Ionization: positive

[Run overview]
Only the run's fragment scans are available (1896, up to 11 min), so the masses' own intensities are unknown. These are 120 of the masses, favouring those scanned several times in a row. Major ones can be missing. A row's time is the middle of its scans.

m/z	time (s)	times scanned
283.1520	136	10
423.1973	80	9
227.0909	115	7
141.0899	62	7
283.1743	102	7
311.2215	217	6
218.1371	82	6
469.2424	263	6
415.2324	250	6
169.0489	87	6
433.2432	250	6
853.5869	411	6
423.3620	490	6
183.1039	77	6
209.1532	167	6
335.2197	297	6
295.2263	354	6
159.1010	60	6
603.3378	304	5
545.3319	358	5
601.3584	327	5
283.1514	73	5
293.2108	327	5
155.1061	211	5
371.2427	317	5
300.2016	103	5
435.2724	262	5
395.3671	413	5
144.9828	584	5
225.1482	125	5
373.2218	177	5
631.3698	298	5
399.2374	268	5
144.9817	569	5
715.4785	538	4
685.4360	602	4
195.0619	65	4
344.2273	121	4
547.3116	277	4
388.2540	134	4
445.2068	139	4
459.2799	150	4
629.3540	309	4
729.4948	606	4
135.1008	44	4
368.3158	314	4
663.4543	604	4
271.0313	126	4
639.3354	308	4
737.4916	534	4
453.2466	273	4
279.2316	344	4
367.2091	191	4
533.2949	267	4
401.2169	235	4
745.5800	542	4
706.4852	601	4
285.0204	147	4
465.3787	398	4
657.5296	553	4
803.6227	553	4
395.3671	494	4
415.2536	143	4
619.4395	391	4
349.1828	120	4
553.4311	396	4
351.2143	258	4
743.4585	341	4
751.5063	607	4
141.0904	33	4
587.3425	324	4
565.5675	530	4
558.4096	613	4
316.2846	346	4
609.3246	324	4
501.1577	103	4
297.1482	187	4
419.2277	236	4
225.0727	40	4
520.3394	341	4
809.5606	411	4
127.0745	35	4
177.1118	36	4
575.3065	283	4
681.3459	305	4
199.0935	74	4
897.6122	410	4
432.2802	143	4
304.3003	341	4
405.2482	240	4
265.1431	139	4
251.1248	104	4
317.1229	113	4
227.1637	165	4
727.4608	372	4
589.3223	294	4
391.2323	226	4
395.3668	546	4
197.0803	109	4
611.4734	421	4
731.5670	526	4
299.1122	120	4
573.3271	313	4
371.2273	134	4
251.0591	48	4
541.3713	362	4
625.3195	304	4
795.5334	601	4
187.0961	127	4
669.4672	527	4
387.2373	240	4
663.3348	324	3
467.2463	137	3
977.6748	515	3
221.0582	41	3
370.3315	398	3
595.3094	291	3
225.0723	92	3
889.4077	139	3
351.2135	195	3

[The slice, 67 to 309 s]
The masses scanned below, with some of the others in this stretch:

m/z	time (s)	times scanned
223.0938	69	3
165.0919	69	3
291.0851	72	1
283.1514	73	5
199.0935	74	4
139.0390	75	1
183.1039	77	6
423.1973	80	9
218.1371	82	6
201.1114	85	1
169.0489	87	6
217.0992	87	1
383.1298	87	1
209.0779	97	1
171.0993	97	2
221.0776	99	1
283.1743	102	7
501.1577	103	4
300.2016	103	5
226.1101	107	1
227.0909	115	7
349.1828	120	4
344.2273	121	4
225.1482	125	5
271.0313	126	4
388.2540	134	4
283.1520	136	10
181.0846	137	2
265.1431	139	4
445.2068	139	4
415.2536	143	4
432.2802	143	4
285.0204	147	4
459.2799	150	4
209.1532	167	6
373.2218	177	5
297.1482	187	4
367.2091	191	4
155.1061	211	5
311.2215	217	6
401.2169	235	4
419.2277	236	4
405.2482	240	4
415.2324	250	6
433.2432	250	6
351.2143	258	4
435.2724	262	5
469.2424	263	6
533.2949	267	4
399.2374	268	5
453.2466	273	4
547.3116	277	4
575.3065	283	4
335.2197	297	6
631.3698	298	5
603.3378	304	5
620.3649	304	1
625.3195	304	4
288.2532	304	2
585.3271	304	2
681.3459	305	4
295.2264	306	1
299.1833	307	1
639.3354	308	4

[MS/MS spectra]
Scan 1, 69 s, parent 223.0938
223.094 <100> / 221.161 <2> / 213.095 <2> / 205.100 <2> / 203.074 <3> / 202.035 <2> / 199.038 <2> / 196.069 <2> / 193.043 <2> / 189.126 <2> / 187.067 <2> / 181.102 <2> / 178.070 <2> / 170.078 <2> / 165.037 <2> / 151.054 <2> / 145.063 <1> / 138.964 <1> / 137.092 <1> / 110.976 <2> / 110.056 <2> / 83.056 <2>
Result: Tentative composition C10H16NaO4+. A better scan would help confirm this.

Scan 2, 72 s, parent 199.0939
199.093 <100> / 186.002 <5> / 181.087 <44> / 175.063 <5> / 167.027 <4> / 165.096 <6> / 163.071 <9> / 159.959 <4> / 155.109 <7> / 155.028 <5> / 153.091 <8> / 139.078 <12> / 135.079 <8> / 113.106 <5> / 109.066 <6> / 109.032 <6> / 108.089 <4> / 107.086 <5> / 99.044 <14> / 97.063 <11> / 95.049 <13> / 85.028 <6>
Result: Mass differences fit 2 H2O to 163.071.

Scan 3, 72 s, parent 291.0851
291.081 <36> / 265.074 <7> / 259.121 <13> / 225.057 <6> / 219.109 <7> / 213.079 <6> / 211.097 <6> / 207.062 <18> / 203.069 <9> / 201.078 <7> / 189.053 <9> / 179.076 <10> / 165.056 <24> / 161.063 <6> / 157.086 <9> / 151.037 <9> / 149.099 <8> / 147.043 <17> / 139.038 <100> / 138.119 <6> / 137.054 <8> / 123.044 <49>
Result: Tentative composition C15H15O6+.
Ranked candidates for C15H14O6 [M+H]+:
  epicatechin, Oc1cc(O)c2c(c1)OC(c1ccc(O)c(O)c1)C(O)C2 0.26
  2-(2,3-dihydroxyphenyl)-3,4-dihydro-2H-chromene-3,5,7-triol, Oc1cc(O)c2c(c1)OC(c1cccc(O)c1O)C(O)C2 0.04
  other 0.70
Peaks:
  123.044 C7H7O2+
  139.038 C7H7O3+
  147.043 C9H7O2+
  189.053 C11H9O3+
  203.069 C12H11O3+ (C3H4O3 lost)

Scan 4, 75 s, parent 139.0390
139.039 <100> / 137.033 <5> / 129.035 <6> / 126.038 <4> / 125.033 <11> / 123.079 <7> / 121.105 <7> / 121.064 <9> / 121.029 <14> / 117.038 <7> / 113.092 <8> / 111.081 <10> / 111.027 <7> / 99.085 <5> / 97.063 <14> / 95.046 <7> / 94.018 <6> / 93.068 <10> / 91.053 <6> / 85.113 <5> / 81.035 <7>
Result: The ion is C7H7O3+. A better scan would help confirm this.

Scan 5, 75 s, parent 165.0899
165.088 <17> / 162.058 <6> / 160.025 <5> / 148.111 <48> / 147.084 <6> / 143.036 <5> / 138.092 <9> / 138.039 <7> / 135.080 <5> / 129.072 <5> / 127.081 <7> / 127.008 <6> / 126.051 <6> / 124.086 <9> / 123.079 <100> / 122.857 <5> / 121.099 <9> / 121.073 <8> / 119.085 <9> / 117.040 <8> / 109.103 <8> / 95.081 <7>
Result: Mass differences fit C2H2O to 123.079. Small ions: 135.080 C9H11O+, 124.086 C6H10N3+, 119.085 C9H11+.

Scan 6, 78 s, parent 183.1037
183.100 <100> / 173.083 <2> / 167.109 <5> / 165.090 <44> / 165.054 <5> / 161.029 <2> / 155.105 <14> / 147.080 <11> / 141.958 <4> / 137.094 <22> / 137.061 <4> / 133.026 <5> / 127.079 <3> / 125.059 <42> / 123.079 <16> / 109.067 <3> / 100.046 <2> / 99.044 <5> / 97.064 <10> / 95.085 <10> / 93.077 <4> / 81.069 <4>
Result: C10H15O3+; most likely C10H14O3 as [M+H]+. No structure assigned.
Peaks:
  81.069 C6H9+
  95.085 C7H11+ (C3H4O3 lost)
  97.064 C6H9O+ (C4H6O2 lost)
  99.044 C5H7O2+ (C5H8O lost)
  125.059 C7H9O2+ (C3H6O lost)
  147.080 C10H11O+ (2 H2O lost)
  155.105 C9H15O2+ (CO lost)
  165.090 C10H13O2+ (H2O lost)
  183.100 C10H15O3+ precursor

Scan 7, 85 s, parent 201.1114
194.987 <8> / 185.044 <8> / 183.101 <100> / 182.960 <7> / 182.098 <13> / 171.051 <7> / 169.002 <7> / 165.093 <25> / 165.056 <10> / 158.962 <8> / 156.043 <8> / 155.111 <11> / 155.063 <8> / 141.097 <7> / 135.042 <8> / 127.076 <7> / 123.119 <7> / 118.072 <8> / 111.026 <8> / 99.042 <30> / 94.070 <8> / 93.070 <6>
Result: Tentative composition C10H17O4+.
Peaks:
  93.070 C7H9+
  183.101 C10H15O3+ (H2O lost)

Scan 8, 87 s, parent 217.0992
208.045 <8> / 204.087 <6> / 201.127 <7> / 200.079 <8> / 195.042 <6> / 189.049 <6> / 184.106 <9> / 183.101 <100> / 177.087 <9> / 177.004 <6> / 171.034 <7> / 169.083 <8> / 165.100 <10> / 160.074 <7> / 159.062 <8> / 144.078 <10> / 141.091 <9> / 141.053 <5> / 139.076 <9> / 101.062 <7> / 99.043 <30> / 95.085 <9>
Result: Small ions: 95.085 C7H11+.

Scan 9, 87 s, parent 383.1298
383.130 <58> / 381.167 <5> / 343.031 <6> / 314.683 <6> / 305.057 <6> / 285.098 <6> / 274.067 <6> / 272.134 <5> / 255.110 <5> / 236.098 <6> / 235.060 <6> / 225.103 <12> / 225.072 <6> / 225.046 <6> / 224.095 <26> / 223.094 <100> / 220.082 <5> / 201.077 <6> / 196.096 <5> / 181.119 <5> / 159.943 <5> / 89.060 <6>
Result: Tentative composition C16H24NaO9+. A better scan would help confirm this.
Ranked candidates for C16H24O9 [M+Na]+:
  Deoxyloganic acid (Not validated), CC1CCC2C(C(=O)O)=COC(OC3OC(CO)C(O)C(O)C3O)C12 0.10
  other 0.90
Peaks:
  89.060 C4H9O2+
  181.119 C9H18NaO2+
  223.094 C10H16NaO4+
  225.072 C9H14NaO5+
  383.130 C16H24NaO9+ precursor

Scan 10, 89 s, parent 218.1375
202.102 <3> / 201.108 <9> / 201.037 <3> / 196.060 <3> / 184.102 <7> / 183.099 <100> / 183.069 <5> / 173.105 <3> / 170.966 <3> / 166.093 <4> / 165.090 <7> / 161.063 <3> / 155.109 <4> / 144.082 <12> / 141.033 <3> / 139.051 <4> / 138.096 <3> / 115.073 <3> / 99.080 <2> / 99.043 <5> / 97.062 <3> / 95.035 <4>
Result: Tentative composition C10H20NO4+. A better scan would help confirm this.

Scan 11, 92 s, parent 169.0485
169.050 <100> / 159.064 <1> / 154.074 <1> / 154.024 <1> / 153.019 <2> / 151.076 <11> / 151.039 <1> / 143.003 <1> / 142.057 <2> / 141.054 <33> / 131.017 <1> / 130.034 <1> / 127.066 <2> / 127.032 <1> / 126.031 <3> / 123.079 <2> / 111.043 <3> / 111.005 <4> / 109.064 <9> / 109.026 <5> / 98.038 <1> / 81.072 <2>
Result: [M+H]+ of C8H8O4; best candidate, uncertain: 2,6-Dimethoxyquinone, COC1=CC(=O)C=C(OC)C1=O. Class: Organooxygen compounds. A better scan would help confirm this.
Ranked candidates for C8H8O4 [M+H]+:
  2,6-Dimethoxyquinone, COC1=CC(=O)C=C(OC)C1=O 0.67
  2,5-Dimethoxy-1,4-benzoquinone, COC1=CC(=O)C(OC)=CC1=O 0.07
  3,5-dimethoxycyclohexa-3,5-diene-1,2-dione, COC1=CC(=O)C(=O)C(OC)=C1 0.03
  4,5-dimethoxycyclohexa-3,5-diene-1,2-dione, COC1=CC(=O)C(=O)C=C1OC 0.03
  other 0.20
Peaks:
  111.043 C6H7O2+ (C2H2O2 lost)
  141.054 C7H9O3+ (CO lost)
  169.050 C8H9O4+ precursor

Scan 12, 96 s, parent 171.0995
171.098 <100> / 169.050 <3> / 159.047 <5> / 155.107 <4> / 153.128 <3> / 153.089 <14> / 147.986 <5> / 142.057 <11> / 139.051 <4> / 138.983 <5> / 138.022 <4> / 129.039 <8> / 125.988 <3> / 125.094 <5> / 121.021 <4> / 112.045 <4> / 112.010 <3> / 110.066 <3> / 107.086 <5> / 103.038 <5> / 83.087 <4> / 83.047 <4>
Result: Mass differences fit H2O to 153.089, CH2O2 to 125.094. Small ions: 103.038 C4H7O3+.

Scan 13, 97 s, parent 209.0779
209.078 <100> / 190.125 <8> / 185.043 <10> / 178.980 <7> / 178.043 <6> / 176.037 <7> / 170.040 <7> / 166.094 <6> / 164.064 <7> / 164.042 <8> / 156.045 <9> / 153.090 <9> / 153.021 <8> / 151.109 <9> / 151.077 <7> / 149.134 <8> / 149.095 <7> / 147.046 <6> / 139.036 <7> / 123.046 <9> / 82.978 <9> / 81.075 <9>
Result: Tentative composition C9H14NaO4+. A better scan would help confirm this.

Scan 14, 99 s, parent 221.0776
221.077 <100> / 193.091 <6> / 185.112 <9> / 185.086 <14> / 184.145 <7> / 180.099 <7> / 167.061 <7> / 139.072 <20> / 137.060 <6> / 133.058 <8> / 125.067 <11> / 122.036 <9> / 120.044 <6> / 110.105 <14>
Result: Tentative composition C10H14NaO4+. A better scan would help confirm this.

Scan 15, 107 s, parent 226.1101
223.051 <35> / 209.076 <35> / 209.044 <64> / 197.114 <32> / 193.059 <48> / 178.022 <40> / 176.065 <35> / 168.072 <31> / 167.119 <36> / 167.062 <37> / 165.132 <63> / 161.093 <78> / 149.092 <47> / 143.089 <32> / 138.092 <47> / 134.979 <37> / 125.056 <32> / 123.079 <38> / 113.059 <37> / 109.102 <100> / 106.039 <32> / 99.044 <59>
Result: Small ions: 106.039 C5H4N3+.

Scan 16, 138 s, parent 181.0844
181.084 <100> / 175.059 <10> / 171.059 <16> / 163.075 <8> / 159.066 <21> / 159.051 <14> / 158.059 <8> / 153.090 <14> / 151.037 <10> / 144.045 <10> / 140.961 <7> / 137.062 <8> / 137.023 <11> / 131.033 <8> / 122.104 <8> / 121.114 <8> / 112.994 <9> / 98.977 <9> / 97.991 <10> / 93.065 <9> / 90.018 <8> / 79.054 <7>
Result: Mass differences fit CO to 153.090. Small ions: 79.054 C6H7+.

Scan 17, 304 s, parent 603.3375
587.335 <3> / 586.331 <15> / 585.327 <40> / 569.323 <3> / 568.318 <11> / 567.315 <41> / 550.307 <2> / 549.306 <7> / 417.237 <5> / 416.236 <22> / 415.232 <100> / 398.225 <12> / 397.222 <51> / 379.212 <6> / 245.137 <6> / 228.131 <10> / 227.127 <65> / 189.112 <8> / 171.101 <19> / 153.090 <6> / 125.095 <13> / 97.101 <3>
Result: Tentative composition C30H51O12+.
Peaks:
  125.095 C8H13O+
  153.090 C9H13O2+
  171.101 C9H15O3+
  189.112 C9H17O4+
  227.127 C12H19O4+
  245.137 C12H21O5+
  397.222 C21H33O7+
  415.232 C21H35O8+
  567.315 C30H47O10+ (2 H2O lost)
  585.327 C30H49O11+ (H2O lost)

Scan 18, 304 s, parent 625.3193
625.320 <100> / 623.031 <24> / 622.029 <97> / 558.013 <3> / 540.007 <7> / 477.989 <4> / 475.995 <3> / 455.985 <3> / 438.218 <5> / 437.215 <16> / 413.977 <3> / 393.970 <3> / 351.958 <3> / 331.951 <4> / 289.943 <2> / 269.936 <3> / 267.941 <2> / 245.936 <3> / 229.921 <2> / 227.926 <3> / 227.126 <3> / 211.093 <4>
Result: Tentative composition C30H50NaO12+. Another ion of the same compound would help confirm this. Some main peaks are unassigned, so the spectrum may be mixed.

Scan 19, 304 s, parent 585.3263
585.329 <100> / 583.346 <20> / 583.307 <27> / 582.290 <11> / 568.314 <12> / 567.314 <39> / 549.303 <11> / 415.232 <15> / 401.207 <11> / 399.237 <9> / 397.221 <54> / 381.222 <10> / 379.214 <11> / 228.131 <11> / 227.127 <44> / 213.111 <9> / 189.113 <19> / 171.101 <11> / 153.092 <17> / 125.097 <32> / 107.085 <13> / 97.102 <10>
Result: Mass differences fit H2O to 567.314, 2 H2O to 549.303. Small ions: 171.101 C9H15O3+, 107.085 C8H11+.

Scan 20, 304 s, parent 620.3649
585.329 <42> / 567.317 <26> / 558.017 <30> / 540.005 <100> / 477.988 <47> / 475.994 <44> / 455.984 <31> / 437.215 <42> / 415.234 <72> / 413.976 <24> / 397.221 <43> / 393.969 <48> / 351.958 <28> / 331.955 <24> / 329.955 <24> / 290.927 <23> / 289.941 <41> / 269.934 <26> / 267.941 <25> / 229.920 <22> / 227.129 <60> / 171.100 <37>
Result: The ion is C30H54NO12+. A better scan would help confirm this. Some main peaks are unassigned, so the spectrum may be mixed.

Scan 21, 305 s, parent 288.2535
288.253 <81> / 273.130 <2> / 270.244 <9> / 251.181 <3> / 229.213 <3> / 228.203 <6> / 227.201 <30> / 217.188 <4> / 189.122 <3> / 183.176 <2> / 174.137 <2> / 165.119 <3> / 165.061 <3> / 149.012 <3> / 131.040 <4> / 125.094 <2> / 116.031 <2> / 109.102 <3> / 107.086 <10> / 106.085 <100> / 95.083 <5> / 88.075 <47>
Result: [M+H]+ of C16H33NO3; a weak lead is Lauryl diethanolamide, CCCCCCCCCCCC(=O)N(CCO)CCO or something close to it. A better scan would help confirm this.
Peaks:
  88.075 C4H10NO+
  106.085 C4H12NO2+
  288.253 C16H34NO3+ precursor

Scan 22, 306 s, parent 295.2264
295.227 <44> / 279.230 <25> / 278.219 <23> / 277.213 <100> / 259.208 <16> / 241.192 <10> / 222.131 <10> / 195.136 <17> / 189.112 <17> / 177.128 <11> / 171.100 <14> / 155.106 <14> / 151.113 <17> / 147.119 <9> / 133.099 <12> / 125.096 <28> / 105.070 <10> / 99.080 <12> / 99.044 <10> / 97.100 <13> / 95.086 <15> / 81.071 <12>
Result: The ion is C18H31O3+.

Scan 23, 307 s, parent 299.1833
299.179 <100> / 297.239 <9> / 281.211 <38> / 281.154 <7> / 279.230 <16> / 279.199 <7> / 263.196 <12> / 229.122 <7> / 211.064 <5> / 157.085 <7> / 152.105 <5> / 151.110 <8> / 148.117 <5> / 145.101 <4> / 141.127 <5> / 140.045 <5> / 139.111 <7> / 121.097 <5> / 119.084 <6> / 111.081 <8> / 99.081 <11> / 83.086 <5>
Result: Small ions: 157.085 C8H13O3+, 145.101 C11H13+, 141.127 C9H17O+, 140.045 C5H6N3O2+, 139.111 C9H15O+, 121.097 C4H13N2O2+, 99.081 C6H11O+, 83.086 C6H11+.

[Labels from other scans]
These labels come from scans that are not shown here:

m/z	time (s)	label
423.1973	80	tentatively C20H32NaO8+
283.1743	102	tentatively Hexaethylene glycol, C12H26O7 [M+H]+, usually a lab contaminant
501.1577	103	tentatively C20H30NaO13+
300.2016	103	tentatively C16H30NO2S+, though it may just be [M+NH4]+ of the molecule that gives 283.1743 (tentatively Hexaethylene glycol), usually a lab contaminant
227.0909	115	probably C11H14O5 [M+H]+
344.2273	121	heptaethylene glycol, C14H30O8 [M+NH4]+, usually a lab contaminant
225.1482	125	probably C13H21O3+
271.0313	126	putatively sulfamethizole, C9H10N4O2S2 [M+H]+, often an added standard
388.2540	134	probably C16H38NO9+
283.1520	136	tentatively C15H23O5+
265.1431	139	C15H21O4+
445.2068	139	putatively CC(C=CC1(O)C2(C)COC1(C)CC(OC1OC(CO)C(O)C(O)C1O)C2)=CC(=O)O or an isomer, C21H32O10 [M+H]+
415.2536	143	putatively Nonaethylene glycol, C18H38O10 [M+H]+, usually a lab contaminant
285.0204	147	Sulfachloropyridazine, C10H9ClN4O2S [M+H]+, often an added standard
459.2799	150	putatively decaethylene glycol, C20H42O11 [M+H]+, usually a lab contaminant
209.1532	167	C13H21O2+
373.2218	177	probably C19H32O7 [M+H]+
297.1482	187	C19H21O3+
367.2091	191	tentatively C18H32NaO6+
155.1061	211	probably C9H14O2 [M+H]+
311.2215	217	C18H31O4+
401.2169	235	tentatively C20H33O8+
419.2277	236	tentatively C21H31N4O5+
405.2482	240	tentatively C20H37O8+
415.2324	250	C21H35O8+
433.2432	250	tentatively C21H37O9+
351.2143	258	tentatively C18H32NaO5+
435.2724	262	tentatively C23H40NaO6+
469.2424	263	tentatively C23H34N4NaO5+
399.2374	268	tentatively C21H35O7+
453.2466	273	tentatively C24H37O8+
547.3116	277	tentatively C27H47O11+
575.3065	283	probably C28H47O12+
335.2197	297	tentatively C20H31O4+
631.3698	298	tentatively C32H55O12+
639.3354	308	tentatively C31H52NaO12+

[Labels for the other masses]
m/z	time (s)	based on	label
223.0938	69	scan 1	tentatively C10H16NaO4+
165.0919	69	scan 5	unknown
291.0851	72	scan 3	tentatively C15H15O6+
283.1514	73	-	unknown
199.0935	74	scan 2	unknown
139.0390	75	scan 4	probably C7H7O3+
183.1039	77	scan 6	probably C10H14O3 [M+H]+
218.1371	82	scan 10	tentatively C10H20NO4+
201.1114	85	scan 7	tentatively C10H17O4+
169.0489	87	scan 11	tentatively 2,6-Dimethoxyquinone, C8H8O4 [M+H]+
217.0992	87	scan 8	unknown
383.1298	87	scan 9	tentatively C16H24NaO9+
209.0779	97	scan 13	tentatively C9H14NaO4+
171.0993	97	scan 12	unknown
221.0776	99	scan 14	tentatively C10H14NaO4+
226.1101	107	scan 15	unknown
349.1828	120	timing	probably [M+Na]+ of the molecule that gives 344.2273 (heptaethylene glycol), usually a lab contaminant
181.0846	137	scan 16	unknown
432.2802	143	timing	probably [M+NH4]+ of the molecule that gives 415.2536 (putatively Nonaethylene glycol), usually a lab contaminant
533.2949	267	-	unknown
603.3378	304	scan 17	tentatively C30H51O12+
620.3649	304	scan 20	probably C30H54NO12+ (the spectrum may be mixed)
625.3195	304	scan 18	tentatively C30H50NaO12+ (the spectrum may be mixed)
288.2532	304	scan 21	tentatively Lauryl diethanolamide or an isomer, C16H33NO3 [M+H]+, usually a lab contaminant
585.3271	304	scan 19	unknown
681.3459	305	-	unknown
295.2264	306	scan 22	probably C18H31O3+
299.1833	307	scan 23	unknown

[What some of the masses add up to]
- At 121 s, 2 masses probably come from one molecule, heptaethylene glycol (C14H30O8), usually a lab contaminant: 344.2273 [M+NH4]+ and 349.1828 [M+Na]+.
- At 143 s, 2 masses probably come from one molecule, putatively Nonaethylene glycol (C18H38O10), usually a lab contaminant: 415.2536 [M+H]+ and 432.2802 [M+NH4]+.